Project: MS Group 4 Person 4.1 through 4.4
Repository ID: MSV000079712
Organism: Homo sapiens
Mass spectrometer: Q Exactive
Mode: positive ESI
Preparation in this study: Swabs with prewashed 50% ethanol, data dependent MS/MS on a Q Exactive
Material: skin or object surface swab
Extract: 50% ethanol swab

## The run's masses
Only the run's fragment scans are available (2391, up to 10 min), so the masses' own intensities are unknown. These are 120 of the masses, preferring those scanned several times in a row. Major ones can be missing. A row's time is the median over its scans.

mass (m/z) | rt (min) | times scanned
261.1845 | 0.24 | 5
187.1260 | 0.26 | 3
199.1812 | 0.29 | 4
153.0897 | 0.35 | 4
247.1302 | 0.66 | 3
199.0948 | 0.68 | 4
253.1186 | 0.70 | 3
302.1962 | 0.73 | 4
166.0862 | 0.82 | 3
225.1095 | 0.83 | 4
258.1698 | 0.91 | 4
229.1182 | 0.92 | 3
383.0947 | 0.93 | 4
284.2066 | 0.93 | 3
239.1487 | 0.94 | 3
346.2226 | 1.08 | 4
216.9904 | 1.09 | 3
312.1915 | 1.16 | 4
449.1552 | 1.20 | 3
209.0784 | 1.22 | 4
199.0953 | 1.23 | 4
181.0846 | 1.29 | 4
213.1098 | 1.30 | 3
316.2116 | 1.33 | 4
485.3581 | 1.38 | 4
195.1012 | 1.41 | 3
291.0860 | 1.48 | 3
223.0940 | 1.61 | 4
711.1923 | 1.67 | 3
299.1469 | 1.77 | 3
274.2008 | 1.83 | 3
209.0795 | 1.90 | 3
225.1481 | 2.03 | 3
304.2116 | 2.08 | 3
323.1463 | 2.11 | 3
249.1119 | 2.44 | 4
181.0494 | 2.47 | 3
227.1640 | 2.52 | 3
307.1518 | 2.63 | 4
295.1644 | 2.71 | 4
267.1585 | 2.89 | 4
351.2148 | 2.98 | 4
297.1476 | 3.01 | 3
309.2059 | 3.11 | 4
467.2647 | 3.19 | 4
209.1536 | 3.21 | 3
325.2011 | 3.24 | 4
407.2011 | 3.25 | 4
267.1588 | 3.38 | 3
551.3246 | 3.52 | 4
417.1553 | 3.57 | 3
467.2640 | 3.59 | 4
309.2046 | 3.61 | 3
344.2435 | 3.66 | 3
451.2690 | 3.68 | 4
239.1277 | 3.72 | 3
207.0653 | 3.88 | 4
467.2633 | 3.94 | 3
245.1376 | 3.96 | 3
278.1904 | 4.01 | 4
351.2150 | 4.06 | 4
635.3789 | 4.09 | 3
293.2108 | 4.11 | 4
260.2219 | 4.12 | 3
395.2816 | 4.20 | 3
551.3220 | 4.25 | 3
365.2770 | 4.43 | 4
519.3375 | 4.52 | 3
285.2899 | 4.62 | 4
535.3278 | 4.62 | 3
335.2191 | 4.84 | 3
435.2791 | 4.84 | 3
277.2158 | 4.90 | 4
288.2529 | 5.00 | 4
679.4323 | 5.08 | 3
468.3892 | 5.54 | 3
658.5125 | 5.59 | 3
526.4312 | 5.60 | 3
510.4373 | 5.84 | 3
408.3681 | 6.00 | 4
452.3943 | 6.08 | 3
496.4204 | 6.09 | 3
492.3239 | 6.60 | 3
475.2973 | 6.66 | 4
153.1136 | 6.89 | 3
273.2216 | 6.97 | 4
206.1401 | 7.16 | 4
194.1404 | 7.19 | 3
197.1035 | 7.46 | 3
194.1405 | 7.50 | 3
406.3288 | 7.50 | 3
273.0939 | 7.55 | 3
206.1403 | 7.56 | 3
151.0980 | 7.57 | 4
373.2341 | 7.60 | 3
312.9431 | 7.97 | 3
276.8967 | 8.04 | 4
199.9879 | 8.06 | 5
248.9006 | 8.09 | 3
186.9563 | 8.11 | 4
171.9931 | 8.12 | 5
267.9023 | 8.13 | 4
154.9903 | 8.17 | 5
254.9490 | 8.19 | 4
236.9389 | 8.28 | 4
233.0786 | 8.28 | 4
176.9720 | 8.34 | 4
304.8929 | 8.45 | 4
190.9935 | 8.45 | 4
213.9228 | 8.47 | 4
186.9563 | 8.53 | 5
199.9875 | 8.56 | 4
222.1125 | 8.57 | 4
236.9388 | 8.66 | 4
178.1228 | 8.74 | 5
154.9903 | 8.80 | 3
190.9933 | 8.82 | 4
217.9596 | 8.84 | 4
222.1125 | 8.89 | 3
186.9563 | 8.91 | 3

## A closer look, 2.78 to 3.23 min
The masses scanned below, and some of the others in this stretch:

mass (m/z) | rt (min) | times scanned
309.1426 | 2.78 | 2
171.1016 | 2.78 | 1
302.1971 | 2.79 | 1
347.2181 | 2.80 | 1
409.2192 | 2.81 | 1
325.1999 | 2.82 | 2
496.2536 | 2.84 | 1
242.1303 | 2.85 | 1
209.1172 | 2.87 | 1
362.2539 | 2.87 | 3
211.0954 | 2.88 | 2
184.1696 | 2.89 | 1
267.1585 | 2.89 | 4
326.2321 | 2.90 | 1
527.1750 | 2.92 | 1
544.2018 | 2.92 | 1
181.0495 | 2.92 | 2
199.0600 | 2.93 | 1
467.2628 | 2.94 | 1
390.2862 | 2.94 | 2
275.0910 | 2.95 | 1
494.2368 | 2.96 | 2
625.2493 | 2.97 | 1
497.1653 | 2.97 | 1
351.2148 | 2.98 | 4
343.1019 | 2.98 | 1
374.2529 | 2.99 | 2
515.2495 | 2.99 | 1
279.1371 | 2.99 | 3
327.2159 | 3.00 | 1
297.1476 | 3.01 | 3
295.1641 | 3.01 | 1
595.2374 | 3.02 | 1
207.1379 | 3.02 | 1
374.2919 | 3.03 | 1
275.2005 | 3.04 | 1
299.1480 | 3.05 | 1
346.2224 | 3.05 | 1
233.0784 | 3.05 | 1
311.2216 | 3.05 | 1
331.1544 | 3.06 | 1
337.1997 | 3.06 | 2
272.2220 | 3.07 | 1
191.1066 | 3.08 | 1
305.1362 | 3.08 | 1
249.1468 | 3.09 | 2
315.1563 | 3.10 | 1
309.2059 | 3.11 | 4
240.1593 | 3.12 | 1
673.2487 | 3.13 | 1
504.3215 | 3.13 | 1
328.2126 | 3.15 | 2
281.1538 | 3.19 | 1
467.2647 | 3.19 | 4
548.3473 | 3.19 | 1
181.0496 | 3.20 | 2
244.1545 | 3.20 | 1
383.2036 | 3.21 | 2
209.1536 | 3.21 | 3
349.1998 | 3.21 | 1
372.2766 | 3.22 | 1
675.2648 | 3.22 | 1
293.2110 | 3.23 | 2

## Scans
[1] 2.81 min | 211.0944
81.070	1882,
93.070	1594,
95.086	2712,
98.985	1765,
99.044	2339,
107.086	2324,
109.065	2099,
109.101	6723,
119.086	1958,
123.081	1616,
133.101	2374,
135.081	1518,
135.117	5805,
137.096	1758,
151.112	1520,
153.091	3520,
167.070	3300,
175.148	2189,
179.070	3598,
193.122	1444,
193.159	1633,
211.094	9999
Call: Ion C9H16NaO4+, likely [M+Na]+ of C9H16O4; structure open. This scan alone may not settle the call. Confidence 0.78.
Candidates for C9H16O4 [M+Na]+, with the chance of each:
Azelaic acid, O=C(O)CCCCCCCC(=O)O (0.09)
4,6-dihydroxy-3,5,7-trimethyloxepan-2-one, CC1OC(=O)C(C)C(O)C(C)C1O (0.03)
something else (0.88)
Peaks:
81.070 C6H9+
93.070 C7H9+
95.086 C7H11+
99.044 C5H7O2+
107.086 C8H11+
109.065 C7H9O+
109.101 C8H13+
119.086 C9H11+
123.081 C8H11O+
135.081 C9H11O+
137.096 C9H13O+
153.091 C9H13O2+
211.094 C9H16NaO4+ precursor

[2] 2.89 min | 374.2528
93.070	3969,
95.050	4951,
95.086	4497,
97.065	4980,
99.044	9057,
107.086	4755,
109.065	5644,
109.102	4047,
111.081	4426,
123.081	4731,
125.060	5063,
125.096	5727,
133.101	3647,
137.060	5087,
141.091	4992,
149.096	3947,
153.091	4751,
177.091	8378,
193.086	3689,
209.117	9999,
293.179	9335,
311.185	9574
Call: Ion C19H36NO6+, likely [M+NH4]+ of C19H32O6; structure open. Confidence 0.83.
Peaks:
93.070 C7H9+
95.050 C6H7O+
95.086 C7H11+
97.065 C6H9O+
99.044 C5H7O2+
107.086 C8H11+
109.065 C7H9O+
109.102 C8H13+
111.081 C7H11O+
123.081 C8H11O+
125.060 C7H9O2+
125.096 C8H13O+
133.101 C10H13+
137.060 C8H9O2+
141.091 C8H13O2+
149.096 C10H13O+
153.091 C9H13O2+
177.091 C11H13O2+
193.086 C11H13O3+
311.185 C17H27O5+

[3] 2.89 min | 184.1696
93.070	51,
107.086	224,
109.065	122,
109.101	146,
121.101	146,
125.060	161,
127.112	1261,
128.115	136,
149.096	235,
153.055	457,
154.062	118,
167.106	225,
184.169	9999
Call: Tentative composition C11H22NO+. Possibly formed in the source. Confidence 0.64.
Peaks:
93.070 C7H9+
107.086 C8H11+
109.101 C8H13+ (C3H9NO lost)
121.101 C9H13+
127.112 C8H15O+ (C3H7N lost)
184.169 C11H22NO+ precursor

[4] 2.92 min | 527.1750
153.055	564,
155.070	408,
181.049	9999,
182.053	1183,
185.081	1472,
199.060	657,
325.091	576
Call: Tentatively COc1cc(C(=O)OCC2OC(Oc3cc(OC)c(OC)c(OC)c3)C(O)C(O)C2O)cc(OC)c1O or a related isomer (C24H30O13, [M+H]+). Confidence 0.53. Likely class: Tannins.
Candidates for C24H30O13 [M+H]+, with the chance of each:
COc1cc(C(=O)OCC2OC(Oc3cc(OC)c(OC)c(OC)c3)C(O)C(O)C2O)cc(OC)c1O (0.12)
COc1cc(OC)c(OC2OC(COC(=O)c3cc(OC)c(O)c(OC)c3)C(O)C(O)C2O)c(OC)c1 (in silico) (0.04)
something else (0.84)
Peaks:
153.055 C8H9O3+
155.070 C8H11O3+
181.049 C9H9O4+
185.081 C9H13O4+
199.060 C9H11O5+
325.091 C15H17O8+

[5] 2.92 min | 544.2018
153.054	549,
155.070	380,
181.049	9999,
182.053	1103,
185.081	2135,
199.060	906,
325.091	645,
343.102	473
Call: Elutes with scan 4, and together they fit one molecule, C24H30O13, as [M+H]+ there and [M+NH4]+ here. Tentatively COc1cc(C(=O)OCC2OC(Oc3cc(OC)c(OC)c(OC)c3)C(O)C(O)C2O)cc(OC)c1O or a related isomer (C24H30O13, [M+NH4]+). Confidence 0.53. Likely class: Tannins.
Candidates for C24H30O13 [M+NH4]+, with the chance of each:
COc1cc(C(=O)OCC2OC(Oc3cc(OC)c(OC)c(OC)c3)C(O)C(O)C2O)cc(OC)c1O (0.38)
something else (0.62)
Peaks:
153.054 C8H9O3+
181.049 C9H9O4+
185.081 C9H13O4+
199.060 C9H11O5+
325.091 C15H17O8+
343.102 C15H19O9+

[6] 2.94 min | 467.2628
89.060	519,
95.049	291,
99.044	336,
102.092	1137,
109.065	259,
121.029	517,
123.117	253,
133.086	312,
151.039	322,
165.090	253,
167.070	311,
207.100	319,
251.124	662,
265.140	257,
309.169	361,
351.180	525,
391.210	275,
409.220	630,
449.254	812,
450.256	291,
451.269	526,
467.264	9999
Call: Tentative composition C23H40NaO8+. This scan alone may not settle the call. Confidence 0.57.
Peaks:
89.060 C4H9O2+
95.049 C6H7O+
99.044 C5H7O2+
109.065 C7H9O+
121.029 C7H5O2+
123.117 C9H15+
133.086 C6H13O3+
151.039 C8H7O3+
165.090 C10H13O2+
167.070 C9H11O3+
207.100 C10H16NaO3+
265.140 C13H22NaO4+
309.169 C17H25O5+
391.210 C20H32NaO6+ (C3H8O2 lost)
409.220 C20H34NaO7+ (C3H6O lost)
467.264 C23H40NaO8+ precursor

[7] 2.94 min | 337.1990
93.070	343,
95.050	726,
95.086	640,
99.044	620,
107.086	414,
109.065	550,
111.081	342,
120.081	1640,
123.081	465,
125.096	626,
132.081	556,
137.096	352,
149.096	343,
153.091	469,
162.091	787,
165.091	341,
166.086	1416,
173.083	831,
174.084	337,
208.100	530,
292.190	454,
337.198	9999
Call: By mass alone: 137.096 C9H13O+, 132.081 C9H10N+, 125.096 C8H13O+, 123.081 C8H11O+, 120.081 C8H10N+, 111.081 C7H11O+, 109.065 C7H9O+, 107.086 C8H11+, 99.044 C5H7O2+, 95.086 C7H11+, 95.050 C6H7O+, 93.070 C7H9+. Commonly read as 120.081 (phenylalanine immonium), though other structures fit.

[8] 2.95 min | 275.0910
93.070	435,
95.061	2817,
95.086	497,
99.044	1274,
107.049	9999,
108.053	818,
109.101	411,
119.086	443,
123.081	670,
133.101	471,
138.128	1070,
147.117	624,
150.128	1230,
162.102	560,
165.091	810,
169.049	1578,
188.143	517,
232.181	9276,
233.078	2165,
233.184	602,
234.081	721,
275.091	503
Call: [M+H]+ of C15H14O5; probably phloretin, O=C(CCc1ccc(O)cc1)c1c(O)cc(O)cc1O or a near isomer. Much of the strong signal is not assigned to this ion.

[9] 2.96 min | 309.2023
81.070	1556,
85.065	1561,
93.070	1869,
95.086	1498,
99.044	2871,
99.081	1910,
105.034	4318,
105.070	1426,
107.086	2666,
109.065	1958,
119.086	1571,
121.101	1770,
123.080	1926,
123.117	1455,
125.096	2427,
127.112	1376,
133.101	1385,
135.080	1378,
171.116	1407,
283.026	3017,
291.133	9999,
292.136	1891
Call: By mass alone: 127.112 C8H15O+, 125.096 C8H13O+, 123.117 C9H15+, 109.065 C7H9O+, 107.086 C8H11+, 105.070 C8H9+, 99.081 C6H11O+, 99.044 C5H7O2+, 95.086 C7H11+, 93.070 C7H9+, 85.065 C5H9O+, 81.070 C6H9+.

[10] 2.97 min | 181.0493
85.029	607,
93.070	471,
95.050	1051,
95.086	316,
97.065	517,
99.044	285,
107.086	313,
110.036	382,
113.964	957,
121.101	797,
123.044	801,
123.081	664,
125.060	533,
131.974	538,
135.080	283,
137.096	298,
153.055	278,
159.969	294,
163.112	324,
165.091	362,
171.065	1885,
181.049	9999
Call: The ion is C9H9O4+.

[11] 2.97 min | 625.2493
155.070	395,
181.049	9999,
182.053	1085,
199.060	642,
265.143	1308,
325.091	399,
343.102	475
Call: Tentatively COc1cc(C(=O)OCC2OC(OC3CC4(C)COC(C)(C3)C4(O)C=CC(C)=CC(=O)O)C(O)C(O)C2O)cc(OC)c1O or a related isomer (C30H40O14, [M+H]+). Confidence 0.64.
Peaks:
181.049 C9H9O4+
199.060 C9H11O5+
265.143 C15H21O4+
343.102 C15H19O9+

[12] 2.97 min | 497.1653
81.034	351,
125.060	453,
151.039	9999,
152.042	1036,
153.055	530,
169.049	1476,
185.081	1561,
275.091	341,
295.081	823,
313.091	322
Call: Tentatively COc1cc(C(=O)OCC2OC(Oc3cc(OC)c(OC)c(OC)c3)C(O)C(O)C2O)ccc1O or a related isomer (C23H28O12, [M+H]+). Confidence 0.53.
Peaks:
125.060 C7H9O2+
151.039 C8H7O3+
153.055 C8H9O3+
169.049 C8H9O4+
185.081 C9H13O4+
295.081 C14H15O7+

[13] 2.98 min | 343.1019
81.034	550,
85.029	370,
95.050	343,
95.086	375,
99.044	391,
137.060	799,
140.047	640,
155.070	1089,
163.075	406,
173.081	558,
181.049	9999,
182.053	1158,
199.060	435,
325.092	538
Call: Tentatively COc1cc(C(=O)OCC2OC(O)C(O)C(O)C2O)cc(OC)c1O or a related isomer (C15H20O10, [M+H-H2O]+). Confidence 0.58.
Peaks:
81.034 C5H5O+
137.060 C8H9O2+
155.070 C8H11O3+
163.075 C10H11O2+
173.081 C8H13O4+
181.049 C9H9O4+
199.060 C9H11O5+
325.092 C15H17O8+ (H2O lost)

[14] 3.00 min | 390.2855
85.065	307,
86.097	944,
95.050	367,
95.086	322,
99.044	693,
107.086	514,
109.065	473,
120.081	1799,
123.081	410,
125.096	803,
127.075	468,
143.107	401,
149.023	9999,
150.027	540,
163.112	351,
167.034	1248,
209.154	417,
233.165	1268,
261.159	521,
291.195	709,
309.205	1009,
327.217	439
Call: By mass alone: 125.096 C8H13O+, 120.081 C8H10N+, 107.086 C8H11+, 99.044 C5H7O2+, 86.097 C5H12N+. Commonly read as 120.081 (phenylalanine immonium), though other structures fit.

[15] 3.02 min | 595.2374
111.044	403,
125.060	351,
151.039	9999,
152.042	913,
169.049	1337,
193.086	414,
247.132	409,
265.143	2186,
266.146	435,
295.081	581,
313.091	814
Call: Tentative composition C29H39O13+. Confidence 0.81.
Peaks:
111.044 C6H7O2+
151.039 C8H7O3+
169.049 C8H9O4+
193.086 C11H13O3+
247.132 C15H19O3+
265.143 C15H21O4+
295.081 C14H15O7+
313.091 C14H17O8+

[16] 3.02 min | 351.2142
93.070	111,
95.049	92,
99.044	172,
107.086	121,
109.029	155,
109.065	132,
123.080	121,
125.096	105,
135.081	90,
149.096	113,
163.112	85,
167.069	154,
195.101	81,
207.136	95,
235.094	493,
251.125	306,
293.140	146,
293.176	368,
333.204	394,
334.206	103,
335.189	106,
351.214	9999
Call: Tentative composition C18H32NaO5+. Confidence 0.56.
Peaks:
93.070 C7H9+
95.049 C6H7O+
99.044 C5H7O2+
107.086 C8H11+
109.029 C6H5O2+
109.065 C7H9O+
123.080 C8H11O+
125.096 C8H13O+
135.081 C9H11O+
149.096 C10H13O+
163.112 C11H15O+
167.069 C9H11O3+
195.101 C11H15O3+
207.136 C11H20NaO2+
235.094 C11H16NaO4+
251.125 C12H20NaO4+
333.204 C18H30NaO4+ (H2O lost)
351.214 C18H32NaO5+ precursor

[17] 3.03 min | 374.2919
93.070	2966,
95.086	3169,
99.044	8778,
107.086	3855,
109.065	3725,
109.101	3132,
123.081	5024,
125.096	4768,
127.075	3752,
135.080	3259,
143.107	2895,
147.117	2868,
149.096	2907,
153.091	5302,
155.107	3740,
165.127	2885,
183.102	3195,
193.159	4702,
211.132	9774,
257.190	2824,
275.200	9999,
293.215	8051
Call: By mass alone: 155.107 C9H15O2+, 149.096 C10H13O+, 147.117 C11H15+, 143.107 C8H15O2+, 135.080 C9H11O+, 127.075 C7H11O2+, 125.096 C8H13O+, 123.081 C8H11O+, 109.101 C8H13+, 109.065 C7H9O+, 107.086 C8H11+, 99.044 C5H7O2+, 95.086 C7H11+, 93.070 C7H9+.

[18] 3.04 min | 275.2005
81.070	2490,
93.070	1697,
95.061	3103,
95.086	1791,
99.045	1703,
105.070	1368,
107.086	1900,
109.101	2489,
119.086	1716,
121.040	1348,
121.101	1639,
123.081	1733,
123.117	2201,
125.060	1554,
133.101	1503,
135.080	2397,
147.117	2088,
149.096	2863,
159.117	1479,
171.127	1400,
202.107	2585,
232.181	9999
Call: Ion C18H27O2+, likely [M+H]+ of C18H26O2; structure open. Confidence 0.73.
Peaks:
81.070 C6H9+
93.070 C7H9+
95.086 C7H11+
99.045 C5H7O2+
105.070 C8H9+
107.086 C8H11+
109.101 C8H13+
119.086 C9H11+
121.101 C9H13+
123.081 C8H11O+
123.117 C9H15+
125.060 C7H9O2+
133.101 C10H13+
135.080 C9H11O+
147.117 C11H15+
149.096 C10H13O+
159.117 C12H15+

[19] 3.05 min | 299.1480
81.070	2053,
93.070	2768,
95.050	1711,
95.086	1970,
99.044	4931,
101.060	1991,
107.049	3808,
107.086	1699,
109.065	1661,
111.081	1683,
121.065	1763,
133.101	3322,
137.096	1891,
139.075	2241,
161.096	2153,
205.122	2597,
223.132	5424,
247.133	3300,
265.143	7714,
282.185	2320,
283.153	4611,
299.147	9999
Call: Tentative formulas, best first: C15H23O6+ 0.78. Top candidate: [M+H]+ of C15H22O6. Assuming C15H23O6+: assigned ions: 223.132 C13H19O3+, 205.122 C13H17O2+, 161.096 C11H13O+, 139.075 C8H11O2+, 137.096 C9H13O+, 133.101 C10H13+, 121.065 C8H9O+, 111.081 C7H11O+, 109.065 C7H9O+, 107.086 C8H11+, 107.049 C7H7O+, 101.060 C5H9O2+, 99.044 C5H7O2+, 95.086 C7H11+, 95.050 C6H7O+, 93.070 C7H9+, 81.070 C6H9+. Mass differences fit C6H10O5 to 137.096.

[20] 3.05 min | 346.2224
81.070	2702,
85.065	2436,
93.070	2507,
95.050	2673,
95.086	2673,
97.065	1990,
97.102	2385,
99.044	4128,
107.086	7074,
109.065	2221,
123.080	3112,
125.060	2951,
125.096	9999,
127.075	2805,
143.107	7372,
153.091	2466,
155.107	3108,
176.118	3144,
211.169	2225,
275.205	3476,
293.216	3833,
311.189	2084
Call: Ion C17H32NO6+, likely [M+NH4]+ of C17H28O6; structure open. Confidence 0.74.
Peaks:
81.070 C6H9+
85.065 C5H9O+
93.070 C7H9+
95.050 C6H7O+
95.086 C7H11+
97.065 C6H9O+
97.102 C7H13+
99.044 C5H7O2+
107.086 C8H11+
109.065 C7H9O+
123.080 C8H11O+
125.060 C7H9O2+
125.096 C8H13O+
127.075 C7H11O2+
143.107 C8H15O2+
153.091 C9H13O2+
155.107 C9H15O2+
211.169 C13H23O2+

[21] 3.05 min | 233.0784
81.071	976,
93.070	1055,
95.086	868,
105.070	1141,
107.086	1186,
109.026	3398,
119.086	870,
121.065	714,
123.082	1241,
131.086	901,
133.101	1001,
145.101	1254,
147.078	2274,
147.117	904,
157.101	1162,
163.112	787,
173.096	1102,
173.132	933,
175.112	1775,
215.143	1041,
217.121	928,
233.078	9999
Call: The ion is C11H14NaO4+. This ion alone may not settle the call.

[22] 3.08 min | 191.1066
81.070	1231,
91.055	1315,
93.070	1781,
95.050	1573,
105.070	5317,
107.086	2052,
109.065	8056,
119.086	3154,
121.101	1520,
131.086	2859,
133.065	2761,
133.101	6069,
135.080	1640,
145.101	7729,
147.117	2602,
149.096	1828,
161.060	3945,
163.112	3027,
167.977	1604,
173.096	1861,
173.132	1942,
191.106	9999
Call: The ion is C12H15O2+. Confidence 1.00.
Peaks:
81.070 C6H9+
91.055 C7H7+
93.070 C7H9+ (C5H6O2 lost)
95.050 C6H7O+ (C6H8O lost)
105.070 C8H9+ (C4H6O2 lost)
107.086 C8H11+ (C4H4O2 lost)
109.065 C7H9O+ (C5H6O lost)
119.086 C9H11+ (C3H4O2 lost)
121.101 C9H13+ (C3H2O2 lost)
131.086 C10H11+ (C2H4O2 lost)
133.065 C9H9O+ (C3H6O lost)
133.101 C10H13+ (C2H2O2 lost)
135.080 C9H11O+ (C3H4O lost)
145.101 C11H13+ (CH2O2 lost)
147.117 C11H15+ (CO2 lost)
149.096 C10H13O+ (C2H2O lost)
161.060 C10H9O2+ (C2H6 lost)
163.112 C11H15O+ (CO lost)
173.096 C12H13O+ (H2O lost)
191.106 C12H15O2+ precursor

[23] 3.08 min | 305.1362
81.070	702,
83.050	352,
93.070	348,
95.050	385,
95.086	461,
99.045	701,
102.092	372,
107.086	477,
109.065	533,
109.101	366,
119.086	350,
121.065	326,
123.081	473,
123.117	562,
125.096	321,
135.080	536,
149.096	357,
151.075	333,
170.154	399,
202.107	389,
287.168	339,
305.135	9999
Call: Ion C15H22NaO5+, likely [M+Na]+ of C15H22O5; structure open. This ion alone may not settle the call. Confidence 0.91.
Peaks:
81.070 C6H9+
83.050 C5H7O+
93.070 C7H9+
95.050 C6H7O+
95.086 C7H11+
99.045 C5H7O2+
107.086 C8H11+
109.065 C7H9O+
109.101 C8H13+
119.086 C9H11+
121.065 C8H9O+
123.081 C8H11O+
123.117 C9H15+
125.096 C8H13O+
135.080 C9H11O+
149.096 C10H13O+
151.075 C9H11O2+
305.135 C15H22NaO5+ precursor

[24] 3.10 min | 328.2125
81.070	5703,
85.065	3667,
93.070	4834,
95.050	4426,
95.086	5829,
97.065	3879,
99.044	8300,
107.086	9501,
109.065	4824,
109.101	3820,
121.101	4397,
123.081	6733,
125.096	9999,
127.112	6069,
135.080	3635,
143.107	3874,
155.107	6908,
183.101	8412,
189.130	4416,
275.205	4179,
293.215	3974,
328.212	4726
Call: Tentative formulas, best first: C17H30NO5+ 0.39. By mass alone: 143.107 C8H15O2+, 135.080 C9H11O+, 127.112 C8H15O+, 125.096 C8H13O+, 123.081 C8H11O+, 121.101 C9H13+, 109.101 C8H13+, 109.065 C7H9O+, 107.086 C8H11+, 99.044 C5H7O2+, 97.065 C6H9O+, 95.086 C7H11+, 95.050 C6H7O+, 93.070 C7H9+, 85.065 C5H9O+, 81.070 C6H9+.

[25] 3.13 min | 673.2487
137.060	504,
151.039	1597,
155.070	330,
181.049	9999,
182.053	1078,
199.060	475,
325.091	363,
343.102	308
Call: The ion is C34H41O14+. Confidence 0.97.
Peaks:
137.060 C8H9O2+
151.039 C8H7O3+
181.049 C9H9O4+
199.060 C9H11O5+

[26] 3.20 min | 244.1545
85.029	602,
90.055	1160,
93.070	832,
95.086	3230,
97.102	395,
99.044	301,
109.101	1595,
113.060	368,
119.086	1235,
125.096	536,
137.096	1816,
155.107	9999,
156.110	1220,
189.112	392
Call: The ion is C12H22NO4+. Confidence 1.00.
Peaks:
85.029 C4H5O2+
90.055 C3H8NO2+
93.070 C7H9+
95.086 C7H11+
109.101 C8H13+
119.086 C9H11+
125.096 C8H13O+
137.096 C9H13O+
155.107 C9H15O2+ (C3H7NO2 lost)

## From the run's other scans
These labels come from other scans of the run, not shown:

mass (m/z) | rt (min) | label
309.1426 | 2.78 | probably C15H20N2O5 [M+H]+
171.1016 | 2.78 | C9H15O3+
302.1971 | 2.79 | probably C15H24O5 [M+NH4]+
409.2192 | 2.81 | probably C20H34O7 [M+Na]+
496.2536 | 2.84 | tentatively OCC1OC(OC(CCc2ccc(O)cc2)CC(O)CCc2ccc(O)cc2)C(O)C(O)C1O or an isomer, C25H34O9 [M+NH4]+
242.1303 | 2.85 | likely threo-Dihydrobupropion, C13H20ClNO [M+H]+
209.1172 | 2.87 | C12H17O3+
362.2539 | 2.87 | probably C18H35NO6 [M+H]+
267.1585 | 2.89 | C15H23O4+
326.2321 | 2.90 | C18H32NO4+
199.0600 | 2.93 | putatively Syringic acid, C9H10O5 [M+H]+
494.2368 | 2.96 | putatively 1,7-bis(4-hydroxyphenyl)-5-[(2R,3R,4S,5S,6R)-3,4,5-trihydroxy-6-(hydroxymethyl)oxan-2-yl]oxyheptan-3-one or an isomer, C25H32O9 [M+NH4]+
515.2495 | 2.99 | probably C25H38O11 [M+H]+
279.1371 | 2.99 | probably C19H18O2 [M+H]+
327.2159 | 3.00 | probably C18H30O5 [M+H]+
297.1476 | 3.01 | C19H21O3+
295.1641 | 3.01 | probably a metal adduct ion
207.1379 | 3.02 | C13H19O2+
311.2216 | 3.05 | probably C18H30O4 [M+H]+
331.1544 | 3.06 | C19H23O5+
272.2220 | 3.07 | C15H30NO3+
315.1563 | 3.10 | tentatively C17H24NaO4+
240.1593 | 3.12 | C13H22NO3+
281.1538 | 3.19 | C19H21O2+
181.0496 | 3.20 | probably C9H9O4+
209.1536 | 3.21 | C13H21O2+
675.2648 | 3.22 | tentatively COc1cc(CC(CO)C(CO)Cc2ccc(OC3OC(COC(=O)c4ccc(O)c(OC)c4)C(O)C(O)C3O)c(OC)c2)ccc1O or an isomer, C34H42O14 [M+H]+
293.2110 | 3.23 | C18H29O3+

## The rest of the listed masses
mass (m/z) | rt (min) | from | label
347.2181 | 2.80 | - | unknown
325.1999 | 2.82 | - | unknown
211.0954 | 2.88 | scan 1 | probably C9H16O4 [M+Na]+
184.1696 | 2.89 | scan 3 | tentatively C11H22NO+
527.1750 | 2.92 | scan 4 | tentatively COc1cc(C(=O)OCC2OC(Oc3cc(OC)c(OC)c(OC)c3)C(O)C(O)C2O)cc(OC)c1O or an isomer, C24H30O13 [M+H]+
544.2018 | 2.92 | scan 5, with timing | probably [M+NH4]+ of the molecule that gives 527.1750 (C24H30O13)
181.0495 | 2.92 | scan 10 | probably C9H9O4+
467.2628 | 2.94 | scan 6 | tentatively C23H40NaO8+
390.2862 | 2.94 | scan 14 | unknown
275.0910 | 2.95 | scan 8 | likely phloretin or an isomer, C15H14O5 [M+H]+ (the spectrum may be mixed)
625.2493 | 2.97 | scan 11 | tentatively COc1cc(C(=O)OCC2OC(OC3CC4(C)COC(C)(C3)C4(O)C=CC(C)=CC(=O)O)C(O)C(O)C2O)cc(OC)c1O or an isomer, C30H40O14 [M+H]+
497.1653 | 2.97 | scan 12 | tentatively COc1cc(C(=O)OCC2OC(Oc3cc(OC)c(OC)c(OC)c3)C(O)C(O)C2O)ccc1O or an isomer, C23H28O12 [M+H]+
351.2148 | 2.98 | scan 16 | tentatively C18H32NaO5+
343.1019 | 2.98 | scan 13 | tentatively COc1cc(C(=O)OCC2OC(O)C(O)C(O)C2O)cc(OC)c1O or an isomer, C15H20O10 [M+H-H2O]+
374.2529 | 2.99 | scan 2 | probably C19H32O6 [M+NH4]+
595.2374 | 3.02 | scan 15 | tentatively C29H39O13+
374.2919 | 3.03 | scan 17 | unknown
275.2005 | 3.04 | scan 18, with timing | probably [M+H-2H2O]+ of the molecule that gives 311.2216 (C18H30O4)
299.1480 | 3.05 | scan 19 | unknown
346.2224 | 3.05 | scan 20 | probably C17H28O6 [M+NH4]+
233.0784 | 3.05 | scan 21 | probably C11H14NaO4+
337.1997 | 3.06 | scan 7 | unknown
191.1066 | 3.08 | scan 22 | C12H15O2+
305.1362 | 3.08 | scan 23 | probably C15H22O5 [M+Na]+
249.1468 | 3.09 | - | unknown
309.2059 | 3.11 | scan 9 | unknown
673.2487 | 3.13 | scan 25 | C34H41O14+
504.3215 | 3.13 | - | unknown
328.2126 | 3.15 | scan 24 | unknown
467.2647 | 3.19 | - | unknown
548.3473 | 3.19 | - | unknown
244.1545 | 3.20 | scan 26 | C12H22NO4+
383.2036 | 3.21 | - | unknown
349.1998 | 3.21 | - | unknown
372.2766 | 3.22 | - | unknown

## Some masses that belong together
- At 2.92 min, 2 masses probably come from one molecule, tentatively COc1cc(C(=O)OCC2OC(Oc3cc(OC)c(OC)c(OC)c3)C(O)C(O)C2O)cc(OC)c1O or an isomer (C24H30O13): 527.1750 [M+H]+ and 544.2018 [M+NH4]+.
- At 3.05 min, 2 masses probably come from one molecule, C18H30O4: 311.2216 [M+H]+ and 275.2005 [M+H-2H2O]+.